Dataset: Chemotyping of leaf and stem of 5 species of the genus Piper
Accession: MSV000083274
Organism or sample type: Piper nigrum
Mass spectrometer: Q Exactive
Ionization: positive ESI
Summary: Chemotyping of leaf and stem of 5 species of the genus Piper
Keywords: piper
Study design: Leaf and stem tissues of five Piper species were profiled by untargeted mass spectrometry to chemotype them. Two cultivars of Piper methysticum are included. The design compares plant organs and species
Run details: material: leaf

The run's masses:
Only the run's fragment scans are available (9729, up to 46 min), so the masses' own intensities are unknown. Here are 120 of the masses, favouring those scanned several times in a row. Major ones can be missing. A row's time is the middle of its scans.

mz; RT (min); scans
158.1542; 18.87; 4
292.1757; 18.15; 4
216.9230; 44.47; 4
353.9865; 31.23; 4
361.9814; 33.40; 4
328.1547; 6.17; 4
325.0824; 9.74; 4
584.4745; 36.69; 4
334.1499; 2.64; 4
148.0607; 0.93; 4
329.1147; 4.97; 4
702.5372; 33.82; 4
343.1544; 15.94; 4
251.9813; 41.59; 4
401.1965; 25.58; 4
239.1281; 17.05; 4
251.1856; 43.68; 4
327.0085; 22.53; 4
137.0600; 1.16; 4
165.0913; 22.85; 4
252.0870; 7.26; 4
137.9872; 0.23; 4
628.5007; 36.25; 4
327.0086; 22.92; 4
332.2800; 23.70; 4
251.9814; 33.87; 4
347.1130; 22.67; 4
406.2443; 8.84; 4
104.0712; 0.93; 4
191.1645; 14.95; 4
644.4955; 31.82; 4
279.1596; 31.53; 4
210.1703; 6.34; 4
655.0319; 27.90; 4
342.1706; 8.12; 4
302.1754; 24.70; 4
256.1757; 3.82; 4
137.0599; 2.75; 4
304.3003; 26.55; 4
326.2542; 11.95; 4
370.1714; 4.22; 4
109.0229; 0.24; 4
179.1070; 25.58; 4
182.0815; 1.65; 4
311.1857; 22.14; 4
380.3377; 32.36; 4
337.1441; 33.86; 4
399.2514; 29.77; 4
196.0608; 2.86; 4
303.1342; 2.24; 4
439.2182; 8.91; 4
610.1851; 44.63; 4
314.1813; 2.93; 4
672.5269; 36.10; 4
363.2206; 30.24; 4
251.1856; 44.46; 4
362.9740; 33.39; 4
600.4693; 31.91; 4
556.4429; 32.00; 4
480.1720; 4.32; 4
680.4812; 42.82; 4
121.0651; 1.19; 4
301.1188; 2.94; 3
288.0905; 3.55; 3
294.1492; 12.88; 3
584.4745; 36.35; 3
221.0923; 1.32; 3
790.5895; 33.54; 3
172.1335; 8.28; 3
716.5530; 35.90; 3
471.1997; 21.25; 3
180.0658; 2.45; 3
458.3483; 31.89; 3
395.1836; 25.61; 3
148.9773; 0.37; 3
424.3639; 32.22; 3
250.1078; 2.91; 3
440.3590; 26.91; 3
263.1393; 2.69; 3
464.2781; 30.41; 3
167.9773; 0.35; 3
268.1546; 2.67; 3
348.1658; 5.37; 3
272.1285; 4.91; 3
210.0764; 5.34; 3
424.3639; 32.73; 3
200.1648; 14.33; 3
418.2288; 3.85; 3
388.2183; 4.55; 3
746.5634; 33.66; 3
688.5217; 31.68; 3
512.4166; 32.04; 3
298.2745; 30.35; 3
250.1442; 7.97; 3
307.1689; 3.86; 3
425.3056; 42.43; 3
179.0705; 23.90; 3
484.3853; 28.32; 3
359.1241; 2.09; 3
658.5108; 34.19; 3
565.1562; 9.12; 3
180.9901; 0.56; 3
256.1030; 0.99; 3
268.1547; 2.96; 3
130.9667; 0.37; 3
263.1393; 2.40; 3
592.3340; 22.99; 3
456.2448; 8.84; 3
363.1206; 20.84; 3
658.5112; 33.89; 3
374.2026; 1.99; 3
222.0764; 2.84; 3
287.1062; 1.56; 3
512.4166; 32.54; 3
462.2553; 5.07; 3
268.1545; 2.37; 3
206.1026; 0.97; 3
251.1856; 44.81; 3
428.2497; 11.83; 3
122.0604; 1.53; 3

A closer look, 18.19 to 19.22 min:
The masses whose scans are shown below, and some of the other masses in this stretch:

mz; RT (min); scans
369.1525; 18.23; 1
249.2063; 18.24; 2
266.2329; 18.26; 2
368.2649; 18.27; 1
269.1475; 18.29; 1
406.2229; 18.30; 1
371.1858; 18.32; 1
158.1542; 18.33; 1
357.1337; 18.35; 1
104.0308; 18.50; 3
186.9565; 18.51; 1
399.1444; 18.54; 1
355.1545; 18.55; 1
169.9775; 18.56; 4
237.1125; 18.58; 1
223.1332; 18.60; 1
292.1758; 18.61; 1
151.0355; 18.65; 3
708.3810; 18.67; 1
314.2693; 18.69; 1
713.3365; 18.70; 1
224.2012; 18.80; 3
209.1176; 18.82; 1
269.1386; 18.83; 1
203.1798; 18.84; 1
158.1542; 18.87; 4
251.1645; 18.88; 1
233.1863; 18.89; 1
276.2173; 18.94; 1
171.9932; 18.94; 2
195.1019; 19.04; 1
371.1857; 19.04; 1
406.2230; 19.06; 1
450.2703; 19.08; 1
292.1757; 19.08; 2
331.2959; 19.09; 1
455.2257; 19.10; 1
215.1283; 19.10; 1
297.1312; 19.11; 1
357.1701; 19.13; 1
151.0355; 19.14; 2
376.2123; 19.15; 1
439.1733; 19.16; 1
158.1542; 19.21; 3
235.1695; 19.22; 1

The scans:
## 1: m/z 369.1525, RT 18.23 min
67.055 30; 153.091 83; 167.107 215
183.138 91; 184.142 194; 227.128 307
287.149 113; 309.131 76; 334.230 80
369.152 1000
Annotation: Likely formula C16H26O8 ([M+Na]+, ion C16H26NaO8+).
Annotated peaks:
  67.055 C5H7+
  153.091 C9H13O2+
  167.107 C10H15O2+
  183.138 C11H19O2+
  227.128 C12H19O4+
  287.149 C14H23O6+ (loss of C2H3NaO2)
  309.131 C14H22NaO6+ (loss of C2H4O2)
  369.152 C16H26NaO8+ (precursor)
Chance of each structure for C16H26O8 [M+Na]+:
  0.06 2,7,8-triacetyloxyoctyl acetate, CC(=O)OCC(CCCCC(COC(C)=O)OC(C)=O)OC(C)=O
  0.05 COC(=O)C(C)(CCOC(C)=O)CC(CCOC(C)=O)OC(C)=O
  0.04 [6-acetyloxy-2,5-bis(acetyloxymethyl)hexyl] acetate, CC(=O)OCC(CCC(COC(C)=O)COC(C)=O)COC(C)=O
  0.85 other

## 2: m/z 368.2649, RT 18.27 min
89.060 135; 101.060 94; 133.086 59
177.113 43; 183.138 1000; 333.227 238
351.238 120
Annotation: Tentative composition C17H38NO7+.
Annotated peaks:
  89.060 C4H9O2+
  101.060 C5H9O2+
  133.086 C6H13O3+
  177.113 C8H17O4+
  183.138 C11H19O2+
  351.238 C17H35O7+ (loss of NH3)

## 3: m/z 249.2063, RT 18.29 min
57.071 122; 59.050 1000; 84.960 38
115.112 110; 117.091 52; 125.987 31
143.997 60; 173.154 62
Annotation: Composition C13H29O4+; not identified further. Class: Organooxygen compounds.
Annotated peaks:
  57.071 C4H9+
  59.050 C3H7O+
  115.112 C7H15O+
  117.091 C6H13O2+
  173.154 C10H21O2+ (loss of C3H8O2)

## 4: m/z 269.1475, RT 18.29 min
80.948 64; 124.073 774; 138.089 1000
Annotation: Tentative composition C11H22N2NaO4+.
Annotated peaks:
  124.073 C5H11NNaO+
  138.089 C6H13NNaO+

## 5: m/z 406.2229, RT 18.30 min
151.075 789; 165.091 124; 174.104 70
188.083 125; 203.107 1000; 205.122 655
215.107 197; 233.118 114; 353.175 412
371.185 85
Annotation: Likely formula C22H28O6 ([M+NH4]+, ion C22H32NO6+).
Annotated peaks:
  151.075 C9H11O2+
  165.091 C10H13O2+
  188.083 C12H12O2+•
  203.107 C13H15O2+
  205.122 C13H17O2+
  215.107 C14H15O2+
  233.118 C14H17O3+
  353.175 C22H25O4+ (loss of 2 H2O + NH3)

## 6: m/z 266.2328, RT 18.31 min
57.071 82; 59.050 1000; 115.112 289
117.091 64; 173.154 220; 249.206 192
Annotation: Tentatively Tri(propylene glycol) butyl ether, CCCCOCC(C)OCC(C)OCC(C)O or a related isomer (C13H28O4, [M+NH4]+). Class: Organooxygen compounds.
Annotated peaks:
  57.071 C4H9+
  59.050 C3H7O+
  115.112 C7H15O+
  117.091 C6H13O2+
  173.154 C10H21O2+
  249.206 C13H29O4+ (loss of NH3)
Chance of each structure for C13H28O4 [M+NH4]+:
  0.37 Tri(propylene glycol) butyl ether, CCCCOCC(C)OCC(C)OCC(C)O
  0.14 3-[3-(3-butoxypropoxy)propoxy]propan-1-ol, CCCCOCCCOCCCOCCCO
  0.49 other

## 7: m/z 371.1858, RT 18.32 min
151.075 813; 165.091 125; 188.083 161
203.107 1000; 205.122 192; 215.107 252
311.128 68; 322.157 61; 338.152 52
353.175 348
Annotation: Composition C22H27O5+; not identified further.
Annotated peaks:
  151.075 C9H11O2+
  165.091 C10H13O2+
  188.083 C12H12O2+•
  203.107 C13H15O2+
  205.122 C13H17O2+
  215.107 C14H15O2+
  311.128 C19H19O4+ (loss of C3H8O)
  353.175 C22H25O4+ (loss of H2O)

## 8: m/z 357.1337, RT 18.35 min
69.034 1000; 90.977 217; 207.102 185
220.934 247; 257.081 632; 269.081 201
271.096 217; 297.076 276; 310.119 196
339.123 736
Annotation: Likely formula C20H20O6 ([M+H]+, ion C20H21O6+).
Annotated peaks:
  69.034 C4H5O+
  207.102 C12H15O3+
  257.081 C15H13O4+
  269.081 C16H13O4+ (loss of C4H8O2)
  271.096 C16H15O4+ (loss of C4H6O2)
  297.076 C17H13O5+ (loss of C3H8O)
  339.123 C20H19O5+ (loss of H2O)

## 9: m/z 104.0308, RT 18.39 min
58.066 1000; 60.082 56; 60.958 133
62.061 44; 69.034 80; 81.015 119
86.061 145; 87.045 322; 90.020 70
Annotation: No confident match or formula.

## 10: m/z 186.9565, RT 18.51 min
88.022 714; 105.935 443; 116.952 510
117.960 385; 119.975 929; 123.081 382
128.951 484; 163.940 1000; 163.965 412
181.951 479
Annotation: Reads as inorganic or metal-containing ion.

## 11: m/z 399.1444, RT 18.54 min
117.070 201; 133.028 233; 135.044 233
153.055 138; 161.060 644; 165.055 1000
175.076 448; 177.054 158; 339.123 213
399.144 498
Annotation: Composition C22H23O7+; not identified further.
Annotated peaks:
  117.070 C9H9+
  133.028 C8H5O2+
  135.044 C8H7O2+
  153.055 C8H9O3+
  161.060 C10H9O2+
  165.055 C9H9O3+
  175.076 C11H11O2+
  177.054 C10H9O3+
  339.123 C20H19O5+ (loss of C2H4O2)
  399.144 C22H23O7+ (precursor)

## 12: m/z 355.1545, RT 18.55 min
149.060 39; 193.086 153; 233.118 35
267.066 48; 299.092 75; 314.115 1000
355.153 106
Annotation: Composition C21H23O5+; not identified further.
Annotated peaks:
  193.086 C11H13O3+
  267.066 C16H11O4+ (loss of C5H12O)
  299.092 C17H15O5+ (loss of C4H8)
  314.115 C18H18O5+•
  355.153 C21H23O5+ (precursor)

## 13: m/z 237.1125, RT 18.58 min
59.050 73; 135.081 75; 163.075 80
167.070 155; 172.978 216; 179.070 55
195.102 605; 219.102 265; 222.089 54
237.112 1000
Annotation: Likely formula C13H16O4 ([M+H]+, ion C13H17O4+).
Annotated peaks:
  59.050 C3H7O+
  135.081 C9H11O+
  163.075 C10H11O2+ (loss of C3H6O2)
  167.070 C9H11O3+ (loss of C4H6O)
  179.070 C10H11O3+ (loss of C3H6O)
  195.102 C11H15O3+ (loss of C2H2O)
  219.102 C13H15O3+ (loss of H2O)
  237.112 C13H17O4+ (precursor)

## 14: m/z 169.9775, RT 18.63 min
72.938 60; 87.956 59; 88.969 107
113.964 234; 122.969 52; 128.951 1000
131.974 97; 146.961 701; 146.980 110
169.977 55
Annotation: Reads as inorganic or metal-containing ion.

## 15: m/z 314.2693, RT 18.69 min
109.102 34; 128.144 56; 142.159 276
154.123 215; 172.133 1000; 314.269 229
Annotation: Composition C18H36NO3+; not identified further.
Annotated peaks:
  128.144 C8H18N+
  142.159 C9H20N+
  154.123 C9H16NO+
  172.133 C9H18NO2+
  314.269 C18H36NO3+ (precursor)

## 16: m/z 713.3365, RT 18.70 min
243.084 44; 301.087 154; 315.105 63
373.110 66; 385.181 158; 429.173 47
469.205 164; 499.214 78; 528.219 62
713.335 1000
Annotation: Likely formula C33H54O15 ([M+Na]+, ion C33H54NaO15+). Another ion of the same compound would help confirm this.
Annotated peaks:
  243.084 C9H16NaO6+
  301.087 C20H13O3+
  315.105 C12H20NaO8+
  385.181 C26H25O3+
  429.173 C18H30NaO10+
  469.205 C21H34NaO10+
  528.219 C23H37NaO12+•
  713.335 C33H54NaO15+ (precursor)

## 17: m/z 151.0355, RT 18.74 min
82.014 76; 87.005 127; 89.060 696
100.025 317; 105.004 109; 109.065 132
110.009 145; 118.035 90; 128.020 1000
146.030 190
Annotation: Unknown.

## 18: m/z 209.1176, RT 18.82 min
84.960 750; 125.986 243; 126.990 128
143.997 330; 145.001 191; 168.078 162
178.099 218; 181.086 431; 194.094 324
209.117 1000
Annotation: Likely formula C12H16O3 ([M+H]+, ion C12H17O3+).

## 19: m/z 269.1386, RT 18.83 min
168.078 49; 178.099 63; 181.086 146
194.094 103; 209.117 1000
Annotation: Likely formula C14H20O5 ([M+H]+, ion C14H21O5+). Class: Benzene and substituted derivatives.
Annotated peaks:
  181.086 C10H13O3+ (loss of C4H8O2)
  194.094 C11H14O3+•
  209.117 C12H17O3+ (loss of C2H4O2)

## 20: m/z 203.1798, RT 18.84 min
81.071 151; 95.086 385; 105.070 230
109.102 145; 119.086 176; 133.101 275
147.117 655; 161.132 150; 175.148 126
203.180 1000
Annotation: Composition C15H23+; not identified further.
Annotated peaks:
  81.071 C6H9+
  95.086 C7H11+
  105.070 C8H9+ (loss of C7H14)
  109.102 C8H13+ (loss of C7H10)
  119.086 C9H11+ (loss of C6H12)
  133.101 C10H13+ (loss of C5H10)
  147.117 C11H15+ (loss of C4H8)
  161.132 C12H17+ (loss of C3H6)
  175.148 C13H19+ (loss of C2H4)
  203.180 C15H23+ (precursor)

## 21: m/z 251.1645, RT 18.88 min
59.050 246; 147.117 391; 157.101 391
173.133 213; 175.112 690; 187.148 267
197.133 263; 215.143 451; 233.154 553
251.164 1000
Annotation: Composition C15H23O3+; not identified further.
Annotated peaks:
  59.050 C3H7O+
  147.117 C11H15+
  157.101 C12H13+
  173.133 C13H17+ (loss of C2H6O3)
  175.112 C12H15O+ (loss of C3H8O2)
  187.148 C14H19+ (loss of CH2O2 + H2O)
  197.133 C15H17+ (loss of 3 H2O)
  215.143 C15H19O+ (loss of 2 H2O)
  233.154 C15H21O2+ (loss of H2O)
  251.164 C15H23O3+ (precursor)

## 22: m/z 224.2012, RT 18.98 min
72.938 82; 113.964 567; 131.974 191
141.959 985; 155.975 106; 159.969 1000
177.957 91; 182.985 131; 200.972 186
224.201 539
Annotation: Reads as inorganic or metal-containing ion.

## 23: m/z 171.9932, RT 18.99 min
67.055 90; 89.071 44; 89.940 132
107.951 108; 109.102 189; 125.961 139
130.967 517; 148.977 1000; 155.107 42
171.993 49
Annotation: Reads as inorganic or metal-containing ion.

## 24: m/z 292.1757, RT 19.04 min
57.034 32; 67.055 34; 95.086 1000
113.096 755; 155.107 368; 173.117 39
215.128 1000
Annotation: Composition C13H26NO6+; not identified further. Class: Carboxylic acids and derivatives.
Annotated peaks:
  95.086 C7H11+
  113.096 C7H13O+
  155.107 C9H15O2+
  215.128 C11H19O4+ (loss of C2H7NO2)

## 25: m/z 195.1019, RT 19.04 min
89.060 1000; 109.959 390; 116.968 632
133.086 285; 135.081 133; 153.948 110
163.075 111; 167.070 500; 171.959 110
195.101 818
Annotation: Likely formula C11H14O3 ([M+H]+, ion C11H15O3+).
Annotated peaks:
  135.081 C9H11O+ (loss of C2H4O2)
  163.075 C10H11O2+ (loss of CH4O)
  167.070 C9H11O3+ (loss of C2H4)
  195.101 C11H15O3+ (precursor)
Chance of each structure for C11H14O3 [M+H]+:
  0.26 Methoxyeugenol, C=CCc1cc(OC)c(O)c(OC)c1
  0.05 2,5-Dimethoxy-4-(2-propenyl)phenol, C=CCc1cc(OC)c(O)cc1OC
  0.05 2-ethoxy-3-prop-2-enylbenzene-1,4-diol, C=CCc1c(O)ccc(O)c1OCC
  0.64 other

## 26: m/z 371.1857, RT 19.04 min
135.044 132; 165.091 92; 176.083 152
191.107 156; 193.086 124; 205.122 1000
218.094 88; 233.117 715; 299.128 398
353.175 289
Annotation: Composition C22H27O5+; not identified further.
Annotated peaks:
  135.044 C8H7O2+
  165.091 C10H13O2+
  176.083 C11H12O2+•
  191.107 C12H15O2+
  193.086 C11H13O3+
  205.122 C13H17O2+
  233.117 C14H17O3+
  299.128 C18H19O4+ (loss of C4H8O)
  353.175 C22H25O4+ (loss of H2O)

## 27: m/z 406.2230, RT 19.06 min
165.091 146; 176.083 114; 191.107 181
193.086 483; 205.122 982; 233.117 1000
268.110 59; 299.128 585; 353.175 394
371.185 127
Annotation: Tentative composition C22H32NO6+.
Annotated peaks:
  165.091 C10H13O2+
  176.083 C11H12O2+•
  191.107 C12H15O2+
  193.086 C11H13O3+
  205.122 C13H17O2+
  233.117 C14H17O3+
  353.175 C22H25O4+ (loss of 2 H2O + NH3)
  371.185 C22H27O5+ (loss of H2O + NH3)

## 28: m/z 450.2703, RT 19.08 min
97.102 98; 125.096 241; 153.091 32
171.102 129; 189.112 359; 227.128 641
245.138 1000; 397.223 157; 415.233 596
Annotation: Tentative composition C21H40NO9+.
Annotated peaks:
  97.102 C7H13+
  125.096 C8H13O+
  171.102 C9H15O3+
  189.112 C9H17O4+
  227.128 C12H19O4+
  245.138 C12H21O5+
  397.223 C21H33O7+ (loss of 2 H2O + NH3)
  415.233 C21H35O8+ (loss of H2O + NH3)

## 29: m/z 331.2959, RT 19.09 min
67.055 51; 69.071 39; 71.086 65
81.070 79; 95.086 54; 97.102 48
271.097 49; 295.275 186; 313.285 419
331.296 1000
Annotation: Tentative composition C18H39N2O3+.
Annotated peaks:
  67.055 C5H7+
  69.071 C5H9+
  71.086 C5H11+
  81.070 C6H9+
  95.086 C7H11+
  97.102 C7H13+
  295.275 C18H35N2O+ (loss of 2 H2O)
  313.285 C18H37N2O2+ (loss of H2O)
  331.296 C18H39N2O3+ (precursor)
Chance of each structure for C18H35NO3 [M+NH4]+:
  0.18 N-palmitoylglycine, CCCCCCCCCCCCCCCC(=O)NCC(=O)O
  0.82 other

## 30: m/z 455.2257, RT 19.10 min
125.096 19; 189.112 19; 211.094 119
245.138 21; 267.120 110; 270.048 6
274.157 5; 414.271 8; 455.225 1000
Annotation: Tentative composition C21H36NaO9+.
Annotated peaks:
  125.096 C8H13O+
  189.112 C9H17O4+
  211.094 C9H16NaO4+
  245.138 C12H21O5+
  267.120 C12H20NaO5+
  455.225 C21H36NaO9+ (precursor)

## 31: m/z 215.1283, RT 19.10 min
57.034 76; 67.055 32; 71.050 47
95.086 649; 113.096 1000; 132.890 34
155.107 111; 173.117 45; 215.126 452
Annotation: Composition C11H19O4+; not identified further. Class: Carboxylic acids and derivatives.
Annotated peaks:
  57.034 C3H5O+
  71.050 C4H7O+
  95.086 C7H11+
  113.096 C7H13O+
  155.107 C9H15O2+ (loss of C2H4O2)
  173.117 C9H17O3+ (loss of C2H2O)
Chance of each structure for C11H18O4 [M+H]+:
  0.08 [(Z)-2-acetyloxyhept-1-enyl] acetate, CCCCCC(=COC(C)=O)OC(C)=O
  0.05 (1-acetyloxy-2-methylhex-2-enyl) acetate, CCCC=C(C)C(OC(C)=O)OC(C)=O
  0.87 other

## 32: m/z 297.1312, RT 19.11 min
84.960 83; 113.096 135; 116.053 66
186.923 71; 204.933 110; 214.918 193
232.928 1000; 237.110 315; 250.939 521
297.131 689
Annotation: Likely formula C13H22O6 ([M+Na]+, ion C13H22NaO6+). Some main peaks are unassigned, so the spectrum may be mixed.

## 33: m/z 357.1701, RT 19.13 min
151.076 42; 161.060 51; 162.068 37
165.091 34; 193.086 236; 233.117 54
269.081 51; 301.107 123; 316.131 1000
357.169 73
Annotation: Composition C21H25O5+; not identified further.
Annotated peaks:
  151.076 C9H11O2+
  161.060 C10H9O2+
  193.086 C11H13O3+
  233.117 C14H17O3+
  269.081 C16H13O4+ (loss of C5H12O)
  301.107 C17H17O5+ (loss of C4H8)
  316.131 C18H20O5+•
  357.169 C21H25O5+ (precursor)

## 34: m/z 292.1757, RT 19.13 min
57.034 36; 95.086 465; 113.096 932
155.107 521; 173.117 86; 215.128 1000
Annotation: Comes out with scan 32, and the two masses fit one molecule, C13H22O6, as [M+Na]+ there and [M+NH4]+ here. So this ion is probably C13H26NO6+.
Annotated peaks:
  95.086 C7H11+
  113.096 C7H13O+
  155.107 C9H15O2+
  173.117 C9H17O3+
  215.128 C11H19O4+ (loss of C2H7NO2)

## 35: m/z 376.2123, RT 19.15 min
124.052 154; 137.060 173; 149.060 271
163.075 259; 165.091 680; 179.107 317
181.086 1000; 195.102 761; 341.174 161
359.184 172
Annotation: Likely formula C21H26O5 ([M+NH4]+, ion C21H30NO5+).
Annotated peaks:
  124.052 C7H8O2+•
  137.060 C8H9O2+
  149.060 C9H9O2+
  163.075 C10H11O2+
  165.091 C10H13O2+
  179.107 C11H15O2+
  181.086 C10H13O3+
  195.102 C11H15O3+

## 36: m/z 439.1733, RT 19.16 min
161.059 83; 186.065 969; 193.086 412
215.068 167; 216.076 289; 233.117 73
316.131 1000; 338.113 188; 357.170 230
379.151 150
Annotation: Precursor loses C2H4O2 to 379.151. Ranked ion formulas (unconfirmed): C23H28NaO7+ 0.55. The first would be C23H28O7 as [M+Na]+. Under C23H28NaO7+: assigned ions: 379.151 C21H24NaO5+, 357.170 C21H25O5+, 233.117 C14H17O3+, 215.068 C11H12NaO3+, 193.086 C11H13O3+, 161.059 C10H9O2+.

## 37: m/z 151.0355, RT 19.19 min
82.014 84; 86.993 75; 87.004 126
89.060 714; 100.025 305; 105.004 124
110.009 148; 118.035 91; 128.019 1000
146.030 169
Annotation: Probably not a sample metabolite as such: magnesium adduct ion, MgC5H7N2O2+.

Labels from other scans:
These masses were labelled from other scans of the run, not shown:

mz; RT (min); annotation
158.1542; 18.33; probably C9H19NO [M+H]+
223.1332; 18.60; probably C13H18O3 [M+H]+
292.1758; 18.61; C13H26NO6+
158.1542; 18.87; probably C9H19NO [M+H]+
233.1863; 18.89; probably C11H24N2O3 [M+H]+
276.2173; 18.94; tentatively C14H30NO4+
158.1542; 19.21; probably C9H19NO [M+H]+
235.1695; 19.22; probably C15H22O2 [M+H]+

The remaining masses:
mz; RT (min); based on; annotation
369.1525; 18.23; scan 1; probably C16H26O8 [M+Na]+
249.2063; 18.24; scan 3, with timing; probably [M+H]+ of the molecule that gives 266.2329 (tentatively Tri(propylene glycol) butyl ether or an isomer), usually a lab contaminant
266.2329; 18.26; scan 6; tentatively Tri(propylene glycol) butyl ether or an isomer, C13H28O4 [M+NH4]+, usually a lab contaminant
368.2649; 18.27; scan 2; tentatively C17H38NO7+
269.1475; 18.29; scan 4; tentatively C11H22N2NaO4+
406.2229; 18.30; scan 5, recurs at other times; probably C22H28O6 [M+NH4]+ (perhaps background, or a peak's tail)
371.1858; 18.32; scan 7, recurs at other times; C22H27O5+ (perhaps background, or a peak's tail)
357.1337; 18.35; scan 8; probably C20H20O6 [M+H]+
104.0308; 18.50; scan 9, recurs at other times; unknown (perhaps background, or a peak's tail)
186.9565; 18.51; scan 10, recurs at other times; probably an inorganic or metal-containing ion (perhaps background, or a peak's tail)
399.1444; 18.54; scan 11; C22H23O7+
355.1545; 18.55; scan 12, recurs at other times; C21H23O5+ (perhaps background, or a peak's tail)
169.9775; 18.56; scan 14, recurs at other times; probably an inorganic or metal-containing ion (perhaps background, or a peak's tail)
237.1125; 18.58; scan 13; probably C13H16O4 [M+H]+
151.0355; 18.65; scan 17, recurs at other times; unknown (perhaps background, or a peak's tail)
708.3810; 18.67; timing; probably [M+NH4]+ of the molecule that gives 713.3365 (C33H54O15)
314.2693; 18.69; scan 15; C18H36NO3+
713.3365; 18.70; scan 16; probably C33H54O15 [M+Na]+
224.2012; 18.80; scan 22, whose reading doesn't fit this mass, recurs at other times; unknown (perhaps background, or a peak's tail)
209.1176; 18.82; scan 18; probably C12H16O3 [M+H]+
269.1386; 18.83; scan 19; probably C14H20O5 [M+H]+
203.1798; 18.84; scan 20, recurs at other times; C15H23+ (perhaps background, or a peak's tail)
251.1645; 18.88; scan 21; C15H23O3+
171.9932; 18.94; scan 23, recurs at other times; probably an inorganic or metal-containing ion (perhaps background, or a peak's tail)
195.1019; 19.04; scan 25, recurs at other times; probably C11H14O3 [M+H]+ (perhaps background, or a peak's tail)
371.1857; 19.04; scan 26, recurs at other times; C22H27O5+ (perhaps background, or a peak's tail)
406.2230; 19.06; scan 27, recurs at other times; tentatively C22H32NO6+ (perhaps background, or a peak's tail)
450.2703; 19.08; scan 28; tentatively C21H40NO9+
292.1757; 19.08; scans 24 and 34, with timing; probably [M+NH4]+ of the molecule that gives 297.1312 (C13H22O6)
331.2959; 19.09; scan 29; tentatively C18H39N2O3+
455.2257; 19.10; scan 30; tentatively C21H36NaO9+
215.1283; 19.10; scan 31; C11H19O4+
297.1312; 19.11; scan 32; probably C13H22O6 [M+Na]+ (the spectrum may be mixed)
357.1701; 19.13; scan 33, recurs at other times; C21H25O5+ (perhaps background, or a peak's tail)
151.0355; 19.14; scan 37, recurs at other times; probably a magnesium adduct ion (perhaps background, or a peak's tail)
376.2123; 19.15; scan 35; probably C21H26O5 [M+NH4]+
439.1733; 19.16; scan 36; unknown

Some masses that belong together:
- At 18.26 min, 2 masses probably come from one molecule, tentatively Tri(propylene glycol) butyl ether or an isomer (C13H28O4), usually a lab contaminant: 266.2329 [M+NH4]+ and 249.2063 [M+H]+.
- At 18.70 min, 2 masses probably come from one molecule, C33H54O15: 713.3365 [M+Na]+ and 708.3810 [M+NH4]+.
- At 19.11 min, 2 masses probably come from one molecule, C13H22O6: 297.1312 [M+Na]+ and 292.1757 [M+NH4]+.